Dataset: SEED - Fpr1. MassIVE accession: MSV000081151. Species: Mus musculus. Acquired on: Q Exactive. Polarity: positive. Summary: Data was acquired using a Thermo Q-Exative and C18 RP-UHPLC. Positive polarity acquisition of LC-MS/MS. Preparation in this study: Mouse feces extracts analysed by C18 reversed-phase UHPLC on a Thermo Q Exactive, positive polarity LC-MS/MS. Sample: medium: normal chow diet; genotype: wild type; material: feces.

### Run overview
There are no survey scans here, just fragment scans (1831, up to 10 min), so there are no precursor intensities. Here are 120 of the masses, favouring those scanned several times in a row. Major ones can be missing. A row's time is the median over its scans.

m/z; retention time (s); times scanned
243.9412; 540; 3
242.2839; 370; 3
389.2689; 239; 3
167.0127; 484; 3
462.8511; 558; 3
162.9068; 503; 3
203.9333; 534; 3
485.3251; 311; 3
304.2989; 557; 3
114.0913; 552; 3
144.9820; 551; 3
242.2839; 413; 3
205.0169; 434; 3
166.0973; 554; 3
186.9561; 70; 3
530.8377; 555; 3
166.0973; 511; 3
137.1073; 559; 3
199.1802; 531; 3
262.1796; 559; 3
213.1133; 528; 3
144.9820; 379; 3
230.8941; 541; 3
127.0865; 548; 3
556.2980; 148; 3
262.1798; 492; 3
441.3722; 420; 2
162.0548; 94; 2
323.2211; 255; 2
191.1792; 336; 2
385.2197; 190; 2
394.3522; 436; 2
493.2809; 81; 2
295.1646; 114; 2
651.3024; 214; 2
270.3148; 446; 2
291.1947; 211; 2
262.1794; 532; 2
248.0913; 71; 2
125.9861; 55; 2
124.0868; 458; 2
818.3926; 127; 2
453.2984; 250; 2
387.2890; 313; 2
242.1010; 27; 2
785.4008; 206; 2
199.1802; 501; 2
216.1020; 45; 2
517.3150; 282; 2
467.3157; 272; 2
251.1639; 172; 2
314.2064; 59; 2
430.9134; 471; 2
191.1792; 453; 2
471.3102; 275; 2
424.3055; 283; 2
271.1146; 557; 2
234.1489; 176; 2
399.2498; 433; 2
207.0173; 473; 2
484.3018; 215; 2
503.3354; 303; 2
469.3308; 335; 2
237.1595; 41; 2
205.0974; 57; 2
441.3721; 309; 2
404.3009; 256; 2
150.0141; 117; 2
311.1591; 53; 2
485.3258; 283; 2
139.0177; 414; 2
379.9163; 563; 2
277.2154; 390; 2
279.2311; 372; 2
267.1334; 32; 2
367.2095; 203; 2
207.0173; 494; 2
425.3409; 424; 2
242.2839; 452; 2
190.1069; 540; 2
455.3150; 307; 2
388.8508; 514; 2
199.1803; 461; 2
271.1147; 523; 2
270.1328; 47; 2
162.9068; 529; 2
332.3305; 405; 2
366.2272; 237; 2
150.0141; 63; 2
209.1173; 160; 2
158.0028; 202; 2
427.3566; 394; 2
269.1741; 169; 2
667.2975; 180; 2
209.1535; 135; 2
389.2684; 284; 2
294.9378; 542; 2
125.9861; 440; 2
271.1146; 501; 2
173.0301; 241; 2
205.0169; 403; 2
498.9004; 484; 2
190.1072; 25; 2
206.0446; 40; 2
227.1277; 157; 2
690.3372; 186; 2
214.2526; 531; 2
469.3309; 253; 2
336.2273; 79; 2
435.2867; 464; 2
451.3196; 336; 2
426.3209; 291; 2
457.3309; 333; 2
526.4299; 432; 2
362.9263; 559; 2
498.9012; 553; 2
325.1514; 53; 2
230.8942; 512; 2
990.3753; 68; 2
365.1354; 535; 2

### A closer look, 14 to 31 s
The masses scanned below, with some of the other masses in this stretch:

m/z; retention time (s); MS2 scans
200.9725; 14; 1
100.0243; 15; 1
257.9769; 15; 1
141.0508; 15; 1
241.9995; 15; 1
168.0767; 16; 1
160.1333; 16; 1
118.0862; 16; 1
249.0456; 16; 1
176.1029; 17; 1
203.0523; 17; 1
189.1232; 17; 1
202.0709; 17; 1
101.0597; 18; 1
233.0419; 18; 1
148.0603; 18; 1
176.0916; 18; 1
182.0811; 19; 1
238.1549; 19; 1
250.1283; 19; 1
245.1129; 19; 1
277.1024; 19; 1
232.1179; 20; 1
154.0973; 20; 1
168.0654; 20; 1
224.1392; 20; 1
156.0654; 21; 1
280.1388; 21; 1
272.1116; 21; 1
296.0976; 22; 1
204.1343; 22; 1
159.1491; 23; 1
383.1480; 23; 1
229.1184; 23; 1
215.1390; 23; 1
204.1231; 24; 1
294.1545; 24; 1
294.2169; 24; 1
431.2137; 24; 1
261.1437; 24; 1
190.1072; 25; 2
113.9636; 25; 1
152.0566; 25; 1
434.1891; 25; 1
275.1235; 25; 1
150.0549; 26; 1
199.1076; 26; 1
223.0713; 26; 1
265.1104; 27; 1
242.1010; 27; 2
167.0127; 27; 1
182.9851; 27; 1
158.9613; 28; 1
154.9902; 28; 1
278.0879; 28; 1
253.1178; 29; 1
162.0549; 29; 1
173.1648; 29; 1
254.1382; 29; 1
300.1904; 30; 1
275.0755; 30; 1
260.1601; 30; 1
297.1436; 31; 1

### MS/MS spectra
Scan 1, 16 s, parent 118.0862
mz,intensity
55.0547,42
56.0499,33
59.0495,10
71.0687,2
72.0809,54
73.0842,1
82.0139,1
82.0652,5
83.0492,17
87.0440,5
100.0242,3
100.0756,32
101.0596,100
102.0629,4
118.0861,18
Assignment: C5H11NO2, [M+H]+: 5-aminopentanoate or an isomer (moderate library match). OC(=O)CCCCN The spectrum does not separate it from 3-Amino-2,2-dimethylpropanoic acid (CC(C)(CN)C(=O)O).
Fragment ions:
55.0547 C4H7+ (CH5NO2 lost)
56.0499 C3H6N+ (C2H6O2 lost)
59.0495 C3H7O+ (C2H5NO lost)
72.0809 C4H10N+ (CH2O2 lost)
82.0652 C5H8N+ (2 H2O lost)
83.0492 C5H7O+ (H2O + NH3 lost)
100.0756 C5H10NO+ (H2O lost)
101.0596 C5H9O2+ (NH3 lost)
118.0861 C5H12NO2+ precursor

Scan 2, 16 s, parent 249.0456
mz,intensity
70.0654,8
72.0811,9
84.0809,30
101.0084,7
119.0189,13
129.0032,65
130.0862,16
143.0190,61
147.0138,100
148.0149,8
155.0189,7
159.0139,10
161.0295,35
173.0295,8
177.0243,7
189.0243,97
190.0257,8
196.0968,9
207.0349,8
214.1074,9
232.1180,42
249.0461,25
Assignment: Mass differences fit C2H4O2 to 189.0243.

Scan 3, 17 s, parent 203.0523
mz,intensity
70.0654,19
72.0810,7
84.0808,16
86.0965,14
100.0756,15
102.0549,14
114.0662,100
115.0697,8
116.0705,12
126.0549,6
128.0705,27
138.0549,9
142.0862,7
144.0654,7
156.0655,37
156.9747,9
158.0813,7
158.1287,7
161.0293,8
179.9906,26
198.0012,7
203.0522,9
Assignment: By mass alone: 138.0549 C7H8NO2+, 126.0549 C6H8NO2+.

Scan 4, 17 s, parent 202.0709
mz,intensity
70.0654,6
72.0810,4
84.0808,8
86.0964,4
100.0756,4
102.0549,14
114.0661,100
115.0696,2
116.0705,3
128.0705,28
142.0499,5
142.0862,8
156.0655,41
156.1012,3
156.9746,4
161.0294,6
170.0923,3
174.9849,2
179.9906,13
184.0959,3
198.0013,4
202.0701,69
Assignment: Ion formula C8H12NO5+; adduct and structure open.

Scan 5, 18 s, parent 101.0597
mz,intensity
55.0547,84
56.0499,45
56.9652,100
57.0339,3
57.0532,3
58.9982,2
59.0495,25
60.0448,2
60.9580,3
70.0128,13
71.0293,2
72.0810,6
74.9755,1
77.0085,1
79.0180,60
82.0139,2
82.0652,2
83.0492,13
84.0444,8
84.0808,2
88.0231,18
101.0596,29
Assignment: Elutes with scan 1, and together they fit one molecule, C5H11NO2, as [M+H]+ there and [M+H-NH3]+ here. That would make the ion C5H9O2+.

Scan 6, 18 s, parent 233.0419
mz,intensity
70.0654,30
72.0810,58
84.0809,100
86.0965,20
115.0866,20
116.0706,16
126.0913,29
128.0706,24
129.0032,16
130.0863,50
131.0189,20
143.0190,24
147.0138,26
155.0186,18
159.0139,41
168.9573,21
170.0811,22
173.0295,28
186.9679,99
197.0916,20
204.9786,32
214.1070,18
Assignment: By mass alone: 128.0706 C6H10NO2+, 116.0706 C5H10NO2+, 84.0809 C5H10N+, 72.0810 C4H10N+, 70.0654 C4H8N+. Possible markers: 84.0809 (lysine or pipecolate immonium), 70.0654 (proline immonium).

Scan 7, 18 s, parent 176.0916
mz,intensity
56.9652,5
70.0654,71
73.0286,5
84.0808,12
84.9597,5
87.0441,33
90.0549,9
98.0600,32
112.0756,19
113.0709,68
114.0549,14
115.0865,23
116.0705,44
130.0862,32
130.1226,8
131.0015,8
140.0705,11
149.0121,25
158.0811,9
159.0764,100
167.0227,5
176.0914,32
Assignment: Ion C7H14NO4+, likely [M+H]+ of C7H13NO4; structure open. Estimated probability 0.97.
Fragment ions:
70.0654 C4H8N+
73.0286 C3H5O2+
84.0808 C5H10N+ (C2H4O4 lost)
87.0441 C4H7O2+ (C3H7NO2 lost)
90.0549 C3H8NO2+ (C4H6O2 lost)
98.0600 C5H8NO+ (C2H6O3 lost)
112.0756 C6H10NO+ (CH2O2 + H2O lost)
114.0549 C5H8NO2+ (C2H6O2 lost)
116.0705 C5H10NO2+ (C2H4O2 lost)
130.0862 C6H12NO2+ (CH2O2 lost)
140.0705 C7H10NO2+ (2 H2O lost)
158.0811 C7H12NO3+ (H2O lost)
176.0914 C7H14NO4+ precursor
Candidates for C7H13NO4 [M+H]+, with the chance of each:
CC(CC(=O)O)NC(C)C(=O)O, p=0.24
Spermidic acid, O=C(O)CCCNCCC(=O)O, p=0.11
not listed, p=0.65

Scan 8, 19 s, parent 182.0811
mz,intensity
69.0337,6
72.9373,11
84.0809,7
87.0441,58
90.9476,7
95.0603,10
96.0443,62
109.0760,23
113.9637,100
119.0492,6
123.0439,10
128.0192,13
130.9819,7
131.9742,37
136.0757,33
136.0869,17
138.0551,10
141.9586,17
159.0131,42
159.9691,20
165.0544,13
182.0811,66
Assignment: Best ion formula, uncertain: C9H12NO3+.

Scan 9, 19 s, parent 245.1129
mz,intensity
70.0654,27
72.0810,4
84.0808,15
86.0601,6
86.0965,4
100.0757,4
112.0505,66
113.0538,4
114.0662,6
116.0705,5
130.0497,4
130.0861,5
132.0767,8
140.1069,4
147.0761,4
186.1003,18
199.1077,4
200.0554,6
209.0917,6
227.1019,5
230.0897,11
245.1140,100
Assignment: Ion C10H17N2O5+, likely [M+H]+ of C10H16N2O5; structure open.

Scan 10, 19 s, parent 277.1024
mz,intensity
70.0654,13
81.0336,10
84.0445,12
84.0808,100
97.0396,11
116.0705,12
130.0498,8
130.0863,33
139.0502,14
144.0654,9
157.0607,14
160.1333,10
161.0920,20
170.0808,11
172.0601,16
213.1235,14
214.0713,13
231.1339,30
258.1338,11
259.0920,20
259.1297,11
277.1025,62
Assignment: Tentatively .gamma.-Glutamyl-L-glutamic Acid, NC(CCC(=O)NC(CCC(=O)O)C(=O)O)C(=O)O or a related isomer (C10H16N2O7, [M+H]+). This scan alone may not settle the call. Estimated probability 0.55.
Fragment ions:
70.0654 C4H8N+
81.0336 C5H5O+
84.0445 C4H6NO+
84.0808 C5H10N+
97.0396 C4H5N2O+
116.0705 C5H10NO2+
130.0498 C5H8NO3+
130.0863 C6H12NO2+
139.0502 C6H7N2O2+
144.0654 C6H10NO3+
157.0607 C6H9N2O3+
161.0920 C6H13N2O3+
170.0808 C8H12NO3+
172.0601 C7H10NO4+
214.0713 C9H12NO5+ (CH5NO2 lost)
259.0920 C10H15N2O6+ (H2O lost)
277.1025 C10H17N2O7+ precursor
Candidates for C10H16N2O7 [M+H]+, with the chance of each:
.gamma.-Glutamyl-L-glutamic Acid, NC(CCC(=O)NC(CCC(=O)O)C(=O)O)C(=O)O, p=0.29
Glu-glu, NC(CCC(=O)O)C(=O)NC(CCC(=O)O)C(=O)O, p=0.04
not listed, p=0.67

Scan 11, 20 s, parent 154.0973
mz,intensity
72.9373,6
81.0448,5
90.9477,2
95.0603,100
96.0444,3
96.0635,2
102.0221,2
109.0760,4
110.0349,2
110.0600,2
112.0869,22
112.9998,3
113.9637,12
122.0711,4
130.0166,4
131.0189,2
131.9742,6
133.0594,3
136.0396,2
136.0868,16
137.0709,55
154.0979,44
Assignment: [M+H]+ of C7H11N3O, probably N-Acetylhistamine, CC(=O)NCCc1c[nH]cn1. Estimated probability 0.89.
Fragment ions:
81.0448 C4H5N2+ from *Cc1c[nH]cn1
95.0603 C5H7N2+ from *CCc1c[nH]cn1
112.0869 C5H10N3+ (C2H2O lost)
136.0868 C7H10N3+ (H2O lost)
137.0709 C7H9N2O+ (NH3 lost)
154.0979 C7H12N3O+ precursor
Candidates for C7H11N3O [M+H]+, with the chance of each:
N-Acetylhistamine, CC(=O)NCCc1c[nH]cn1, p=0.89
not listed, p=0.11

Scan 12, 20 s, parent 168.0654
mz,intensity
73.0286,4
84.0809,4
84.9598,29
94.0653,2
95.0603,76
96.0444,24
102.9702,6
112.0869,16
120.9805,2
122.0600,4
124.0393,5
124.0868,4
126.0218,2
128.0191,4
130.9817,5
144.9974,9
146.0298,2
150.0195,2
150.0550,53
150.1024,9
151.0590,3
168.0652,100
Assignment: Ion formula C8H10NO3+; adduct and structure open.

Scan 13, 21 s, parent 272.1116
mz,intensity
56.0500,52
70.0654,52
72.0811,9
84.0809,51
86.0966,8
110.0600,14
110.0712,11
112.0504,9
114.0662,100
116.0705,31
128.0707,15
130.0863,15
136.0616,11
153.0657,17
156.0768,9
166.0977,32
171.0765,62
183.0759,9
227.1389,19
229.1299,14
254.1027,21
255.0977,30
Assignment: Ranked ion formulas (unconfirmed): C11H15N5NaO2+, score 0.08. Mass differences fit C6H10O5 to 110.0600. By mass alone: 156.0768 C6H10N3O2+, 136.0616 C5H6N5+, 130.0863 C6H12NO2+, 128.0707 C6H10NO2+, 116.0705 C5H10NO2+, 114.0662 C4H8N3O+, 112.0504 C4H6N3O+, 110.0712 C5H8N3+, 110.0600 C6H8NO+, 86.0966 C5H12N+, 84.0809 C5H10N+, 72.0811 C4H10N+, 70.0654 C4H8N+, 56.0500 C3H6N+. Possible markers: 84.0809 (lysine or pipecolate immonium), 70.0654 (proline immonium).

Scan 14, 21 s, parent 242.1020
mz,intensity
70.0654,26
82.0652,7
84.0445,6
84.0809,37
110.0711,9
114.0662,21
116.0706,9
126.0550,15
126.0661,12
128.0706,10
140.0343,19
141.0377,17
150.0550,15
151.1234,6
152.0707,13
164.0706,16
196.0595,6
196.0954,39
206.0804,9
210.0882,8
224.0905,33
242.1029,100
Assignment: Ion C11H16NO5+, likely [M+H]+ of C11H15NO5; structure open. Estimated probability 0.77.
Fragment ions:
70.0654 C4H8N+
82.0652 C5H8N+
84.0445 C4H6NO+
84.0809 C5H10N+
116.0706 C5H10NO2+
126.0550 C6H8NO2+
128.0706 C6H10NO2+
140.0343 C6H6NO3+
150.0550 C8H8NO2+ (C3H8O3 lost)
152.0707 C8H10NO2+ (C3H6O3 lost)
164.0706 C9H10NO2+ (C2H6O3 lost)
196.0595 C9H10NO4+ (C2H6O lost)
206.0804 C11H12NO3+ (2 H2O lost)
242.1029 C11H16NO5+ precursor

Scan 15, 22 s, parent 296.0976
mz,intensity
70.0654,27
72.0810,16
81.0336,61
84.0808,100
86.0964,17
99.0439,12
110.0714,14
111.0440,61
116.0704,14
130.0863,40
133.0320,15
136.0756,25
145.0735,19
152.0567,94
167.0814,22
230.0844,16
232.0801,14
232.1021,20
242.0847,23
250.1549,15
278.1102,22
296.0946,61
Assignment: Ranked ion formulas (unconfirmed): C11H22NO4S2+, score 0.13. By mass alone: 130.0863 C6H12NO2+, 116.0704 C5H10NO2+, 110.0714 C5H8N3+, 99.0439 C5H7O2+, 86.0964 C5H12N+, 84.0808 C5H10N+, 81.0336 C5H5O+, 72.0810 C4H10N+, 70.0654 C4H8N+. Possible markers: 86.0964 (leucine or isoleucine immonium), 84.0808 (lysine or pipecolate immonium), 70.0654 (proline immonium).

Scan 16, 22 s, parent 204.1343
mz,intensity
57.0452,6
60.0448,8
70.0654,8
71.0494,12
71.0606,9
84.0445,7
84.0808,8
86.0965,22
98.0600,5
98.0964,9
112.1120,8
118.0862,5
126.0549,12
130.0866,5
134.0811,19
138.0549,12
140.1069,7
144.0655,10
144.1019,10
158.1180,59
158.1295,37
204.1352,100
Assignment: Ion C8H18N3O3+, likely [M+H]+ of C8H17N3O3; structure open. This scan alone may not settle the call. Estimated probability 0.89.
Fragment ions:
57.0452 C2H5N2+
60.0448 C2H6NO+
70.0654 C4H8N+
71.0494 C4H7O+
71.0606 C3H7N2+
84.0445 C4H6NO+
84.0808 C5H10N+
86.0965 C5H12N+
98.0600 C5H8NO+
98.0964 C6H12N+
112.1120 C7H14N+ (CH4N2O3 lost)
118.0862 C5H12NO2+ (C3H6N2O lost)
126.0549 C6H8NO2+
130.0866 C6H12NO2+ (C2H6N2O lost)
134.0811 C5H12NO3+ (C3H6N2 lost)
144.0655 C6H10NO3+ (C2H8N2 lost)
144.1019 C7H14NO2+ (CH4N2O lost)
158.1295 C7H16N3O+ (CH2O2 lost)
204.1352 C8H18N3O3+ precursor

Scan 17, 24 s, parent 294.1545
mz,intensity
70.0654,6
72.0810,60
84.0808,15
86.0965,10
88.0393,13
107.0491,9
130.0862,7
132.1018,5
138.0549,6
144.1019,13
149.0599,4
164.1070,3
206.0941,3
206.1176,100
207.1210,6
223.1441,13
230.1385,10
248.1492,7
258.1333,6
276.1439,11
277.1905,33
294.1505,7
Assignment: Ion C12H24NO7+, likely [M+H]+ of C12H23NO7; structure open.

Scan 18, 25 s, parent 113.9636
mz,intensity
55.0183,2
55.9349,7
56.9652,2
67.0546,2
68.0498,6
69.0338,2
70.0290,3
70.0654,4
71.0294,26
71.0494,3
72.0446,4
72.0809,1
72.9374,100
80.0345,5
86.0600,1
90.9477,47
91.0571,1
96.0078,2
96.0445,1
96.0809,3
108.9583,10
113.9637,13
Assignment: Reads as iron adduct ion (FeC2H4NO+). Estimated probability 0.97.

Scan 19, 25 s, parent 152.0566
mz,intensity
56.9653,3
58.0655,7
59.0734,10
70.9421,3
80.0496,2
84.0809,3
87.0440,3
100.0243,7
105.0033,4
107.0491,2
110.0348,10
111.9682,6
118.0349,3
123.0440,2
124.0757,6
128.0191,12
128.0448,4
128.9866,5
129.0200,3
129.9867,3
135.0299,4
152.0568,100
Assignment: Mass differences fit NH3 to 135.0299. By mass alone: 123.0440 C7H7O2+, 110.0348 C4H4N3O+, 107.0491 C7H7O+, 87.0440 C4H7O2+, 80.0496 C5H6N+.

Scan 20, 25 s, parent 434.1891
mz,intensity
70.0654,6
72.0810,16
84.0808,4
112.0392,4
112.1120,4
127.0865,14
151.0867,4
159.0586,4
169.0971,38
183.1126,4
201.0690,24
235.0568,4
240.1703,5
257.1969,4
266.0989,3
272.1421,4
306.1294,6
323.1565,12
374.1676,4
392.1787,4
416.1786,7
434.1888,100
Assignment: Ion C17H32N5O4S2+, likely [M+H]+ of C17H31N5O4S2; structure open. Estimated probability 0.87. Likely class: Carboxylic acids and derivatives.
Fragment ions:
70.0654 C4H8N+
72.0810 C4H10N+
84.0808 C5H10N+
112.0392 C5H6NO2+
112.1120 C7H14N+
127.0865 C6H11N2O+
151.0867 C8H11N2O+
159.0586 C6H11N2OS+
169.0971 C8H13N2O2+
183.1126 C9H15N2O2+
240.1703 C12H22N3O2+
257.1969 C12H25N4O2+
266.0989 C9H20N3O2S2+
272.1421 C12H22N3O2S+
306.1294 C12H24N3O2S2+
323.1565 C12H27N4O2S2+
374.1676 C15H28N5O2S2+ (C2H4O2 lost)
392.1787 C15H30N5O3S2+ (C2H2O lost)
416.1786 C17H30N5O3S2+ (H2O lost)
434.1888 C17H32N5O4S2+ precursor

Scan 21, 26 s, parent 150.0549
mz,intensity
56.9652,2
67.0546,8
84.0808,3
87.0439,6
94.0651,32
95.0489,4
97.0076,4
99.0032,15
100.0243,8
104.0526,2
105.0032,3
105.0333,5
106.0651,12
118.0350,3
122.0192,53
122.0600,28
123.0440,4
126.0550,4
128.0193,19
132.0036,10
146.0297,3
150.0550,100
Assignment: Ion formula C8H8NO2+; adduct and structure open.

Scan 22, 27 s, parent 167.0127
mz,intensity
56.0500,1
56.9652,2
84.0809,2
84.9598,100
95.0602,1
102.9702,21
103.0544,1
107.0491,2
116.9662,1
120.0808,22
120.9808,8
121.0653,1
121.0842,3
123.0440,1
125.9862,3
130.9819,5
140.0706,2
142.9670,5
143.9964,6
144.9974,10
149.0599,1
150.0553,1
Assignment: Reads as calcium adduct ion (CaC5H7N2O2+). Estimated probability 0.86.

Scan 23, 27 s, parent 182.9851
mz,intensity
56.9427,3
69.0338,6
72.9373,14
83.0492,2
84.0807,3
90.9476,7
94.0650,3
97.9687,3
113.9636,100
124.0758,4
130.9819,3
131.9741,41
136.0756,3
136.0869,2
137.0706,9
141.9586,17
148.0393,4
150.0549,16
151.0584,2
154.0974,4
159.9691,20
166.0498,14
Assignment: Reads as inorganic or metal-containing ion. Estimated probability 0.80.

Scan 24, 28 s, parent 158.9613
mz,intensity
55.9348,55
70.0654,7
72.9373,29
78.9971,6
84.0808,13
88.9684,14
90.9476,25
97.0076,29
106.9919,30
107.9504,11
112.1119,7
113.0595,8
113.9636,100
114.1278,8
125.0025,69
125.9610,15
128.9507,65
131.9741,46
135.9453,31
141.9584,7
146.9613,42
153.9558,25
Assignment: Reads as salt cluster ion. Estimated probability 0.80.

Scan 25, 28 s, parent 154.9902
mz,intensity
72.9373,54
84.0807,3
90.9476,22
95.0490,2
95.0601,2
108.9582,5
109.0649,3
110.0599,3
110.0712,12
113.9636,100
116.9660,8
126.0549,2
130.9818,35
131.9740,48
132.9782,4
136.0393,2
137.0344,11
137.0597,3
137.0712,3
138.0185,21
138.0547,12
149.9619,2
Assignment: Reads as inorganic or metal-containing ion. Estimated probability 0.80.

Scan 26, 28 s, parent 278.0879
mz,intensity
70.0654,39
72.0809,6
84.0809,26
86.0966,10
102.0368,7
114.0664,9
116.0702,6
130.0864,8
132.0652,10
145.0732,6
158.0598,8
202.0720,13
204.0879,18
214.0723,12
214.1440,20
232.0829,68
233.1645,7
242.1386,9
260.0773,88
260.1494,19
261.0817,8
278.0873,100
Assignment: Ranked ion formulas (unconfirmed): C11H20NO3S2+, score 0.12. Mass differences fit H2O to 260.0773, CH2O2 to 232.0829, CH2O2 + H2O to 214.0723, C2H2O3 to 204.0879. By mass alone: 132.0652 C5H10NO3+, 130.0864 C6H12NO2+, 116.0702 C5H10NO2+, 86.0966 C5H12N+, 84.0809 C5H10N+, 72.0809 C4H10N+, 70.0654 C4H8N+. Possible markers: 84.0809 (lysine or pipecolate immonium), 70.0654 (proline immonium).

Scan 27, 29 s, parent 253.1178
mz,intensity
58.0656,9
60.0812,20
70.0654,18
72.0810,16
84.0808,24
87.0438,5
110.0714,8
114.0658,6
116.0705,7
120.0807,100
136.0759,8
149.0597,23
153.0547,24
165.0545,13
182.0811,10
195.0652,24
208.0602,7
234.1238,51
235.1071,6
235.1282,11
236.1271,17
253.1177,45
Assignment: Ion C12H17N2O4+, likely [M+H]+ of C12H16N2O4; structure open. Estimated probability 0.82.
Fragment ions:
58.0656 C3H8N+
60.0812 C3H10N+
70.0654 C4H8N+
72.0810 C4H10N+
84.0808 C5H10N+
87.0438 C4H7O2+
116.0705 C5H10NO2+
120.0807 C8H10N+
136.0759 C8H10NO+
149.0597 C9H9O2+
153.0547 C8H9O3+
165.0545 C9H9O3+ (C3H8N2O lost)
182.0811 C9H12NO3+ (C3H5NO lost)
195.0652 C10H11O4+ (C2H6N2 lost)
208.0602 C10H10NO4+ (C2H7N lost)
235.1071 C12H15N2O3+ (H2O lost)
253.1177 C12H17N2O4+ precursor
Candidates for C12H16N2O4 [M+H]+, with the chance of each:
H-Phe-Ser-OH, NC(Cc1ccccc1)C(=O)NC(CO)C(=O)O, p=0.21
Ser-phe, NC(CO)C(=O)NC(Cc1ccccc1)C(=O)O, p=0.03
not listed, p=0.76

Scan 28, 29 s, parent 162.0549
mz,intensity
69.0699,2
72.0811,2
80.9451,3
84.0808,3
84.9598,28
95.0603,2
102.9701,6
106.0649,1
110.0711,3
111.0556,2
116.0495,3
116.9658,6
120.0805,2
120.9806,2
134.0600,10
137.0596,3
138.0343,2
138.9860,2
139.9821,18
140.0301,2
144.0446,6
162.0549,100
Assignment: Best ion formula, uncertain: C9H8NO2+. May be an in-source fragment.

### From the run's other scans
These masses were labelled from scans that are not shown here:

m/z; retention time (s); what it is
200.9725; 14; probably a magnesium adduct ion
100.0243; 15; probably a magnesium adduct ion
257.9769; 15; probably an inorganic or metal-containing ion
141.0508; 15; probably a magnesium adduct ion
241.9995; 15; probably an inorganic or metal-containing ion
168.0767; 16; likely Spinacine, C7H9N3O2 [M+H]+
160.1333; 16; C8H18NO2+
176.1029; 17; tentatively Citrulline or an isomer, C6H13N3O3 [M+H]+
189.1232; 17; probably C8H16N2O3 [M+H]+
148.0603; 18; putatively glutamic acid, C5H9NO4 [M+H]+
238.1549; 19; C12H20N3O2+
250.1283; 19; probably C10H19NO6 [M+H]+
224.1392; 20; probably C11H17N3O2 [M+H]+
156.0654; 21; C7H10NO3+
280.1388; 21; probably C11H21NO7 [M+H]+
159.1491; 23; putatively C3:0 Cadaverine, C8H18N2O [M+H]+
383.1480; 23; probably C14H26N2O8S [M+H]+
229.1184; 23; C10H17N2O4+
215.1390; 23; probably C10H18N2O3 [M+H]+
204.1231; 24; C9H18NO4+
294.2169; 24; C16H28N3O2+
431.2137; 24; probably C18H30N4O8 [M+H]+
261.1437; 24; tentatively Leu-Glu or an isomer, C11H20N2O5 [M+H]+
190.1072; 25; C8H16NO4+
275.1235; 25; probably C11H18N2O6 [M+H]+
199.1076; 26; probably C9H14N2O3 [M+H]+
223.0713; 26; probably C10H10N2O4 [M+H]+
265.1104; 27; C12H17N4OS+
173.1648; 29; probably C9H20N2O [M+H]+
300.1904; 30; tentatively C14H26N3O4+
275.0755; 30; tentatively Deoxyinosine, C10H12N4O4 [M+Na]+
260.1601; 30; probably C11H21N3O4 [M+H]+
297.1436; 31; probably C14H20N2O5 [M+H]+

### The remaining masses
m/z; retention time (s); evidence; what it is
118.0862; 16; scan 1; tentatively 5-aminopentanoate or an isomer, C5H11NO2 [M+H]+
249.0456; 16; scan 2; no label
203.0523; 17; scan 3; no label
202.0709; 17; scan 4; probably C8H12NO5+
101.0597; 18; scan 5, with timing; probably [M+H-NH3]+ of the molecule that gives 118.0862 (tentatively 5-aminopentanoate or an isomer)
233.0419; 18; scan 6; no label
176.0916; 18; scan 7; probably C7H13NO4 [M+H]+
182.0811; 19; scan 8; tentatively C9H12NO3+
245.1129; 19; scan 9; probably C10H16N2O5 [M+H]+
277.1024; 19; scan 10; tentatively .gamma.-Glutamyl-L-glutamic Acid or an isomer, C10H16N2O7 [M+H]+
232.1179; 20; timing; probably [M+H-H2O]+ of the molecule that gives 250.1283 (C10H19NO6)
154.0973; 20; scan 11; likely N-Acetylhistamine, C7H11N3O [M+H]+
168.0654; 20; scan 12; probably C8H10NO3+
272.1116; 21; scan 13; no label
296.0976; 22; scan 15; no label
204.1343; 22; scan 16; probably C8H17N3O3 [M+H]+
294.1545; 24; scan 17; probably C12H23NO7 [M+H]+
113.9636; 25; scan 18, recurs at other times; probably an iron adduct ion (perhaps background, or a peak's tail)
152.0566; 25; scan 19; no label
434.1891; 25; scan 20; probably C17H31N5O4S2 [M+H]+
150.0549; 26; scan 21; probably C8H8NO2+
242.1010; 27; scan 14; probably C11H15NO5 [M+H]+
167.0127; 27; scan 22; probably a calcium adduct ion
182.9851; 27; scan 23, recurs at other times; probably an inorganic or metal-containing ion (perhaps background, or a peak's tail)
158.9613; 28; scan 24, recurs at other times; probably a salt cluster ion (perhaps background, or a peak's tail)
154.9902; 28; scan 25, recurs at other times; probably an inorganic or metal-containing ion (perhaps background, or a peak's tail)
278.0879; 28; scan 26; no label
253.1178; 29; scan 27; probably C12H16N2O4 [M+H]+
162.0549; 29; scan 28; tentatively C9H8NO2+
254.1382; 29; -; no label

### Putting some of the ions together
- At 16 s, 2 masses probably come from one molecule, tentatively 5-aminopentanoate or an isomer (C5H11NO2): 118.0862 [M+H]+ and 101.0597 [M+H-NH3]+.
- At 19 s, 2 masses probably come from one molecule, C10H19NO6: 250.1283 [M+H]+ and 232.1179 [M+H-H2O]+.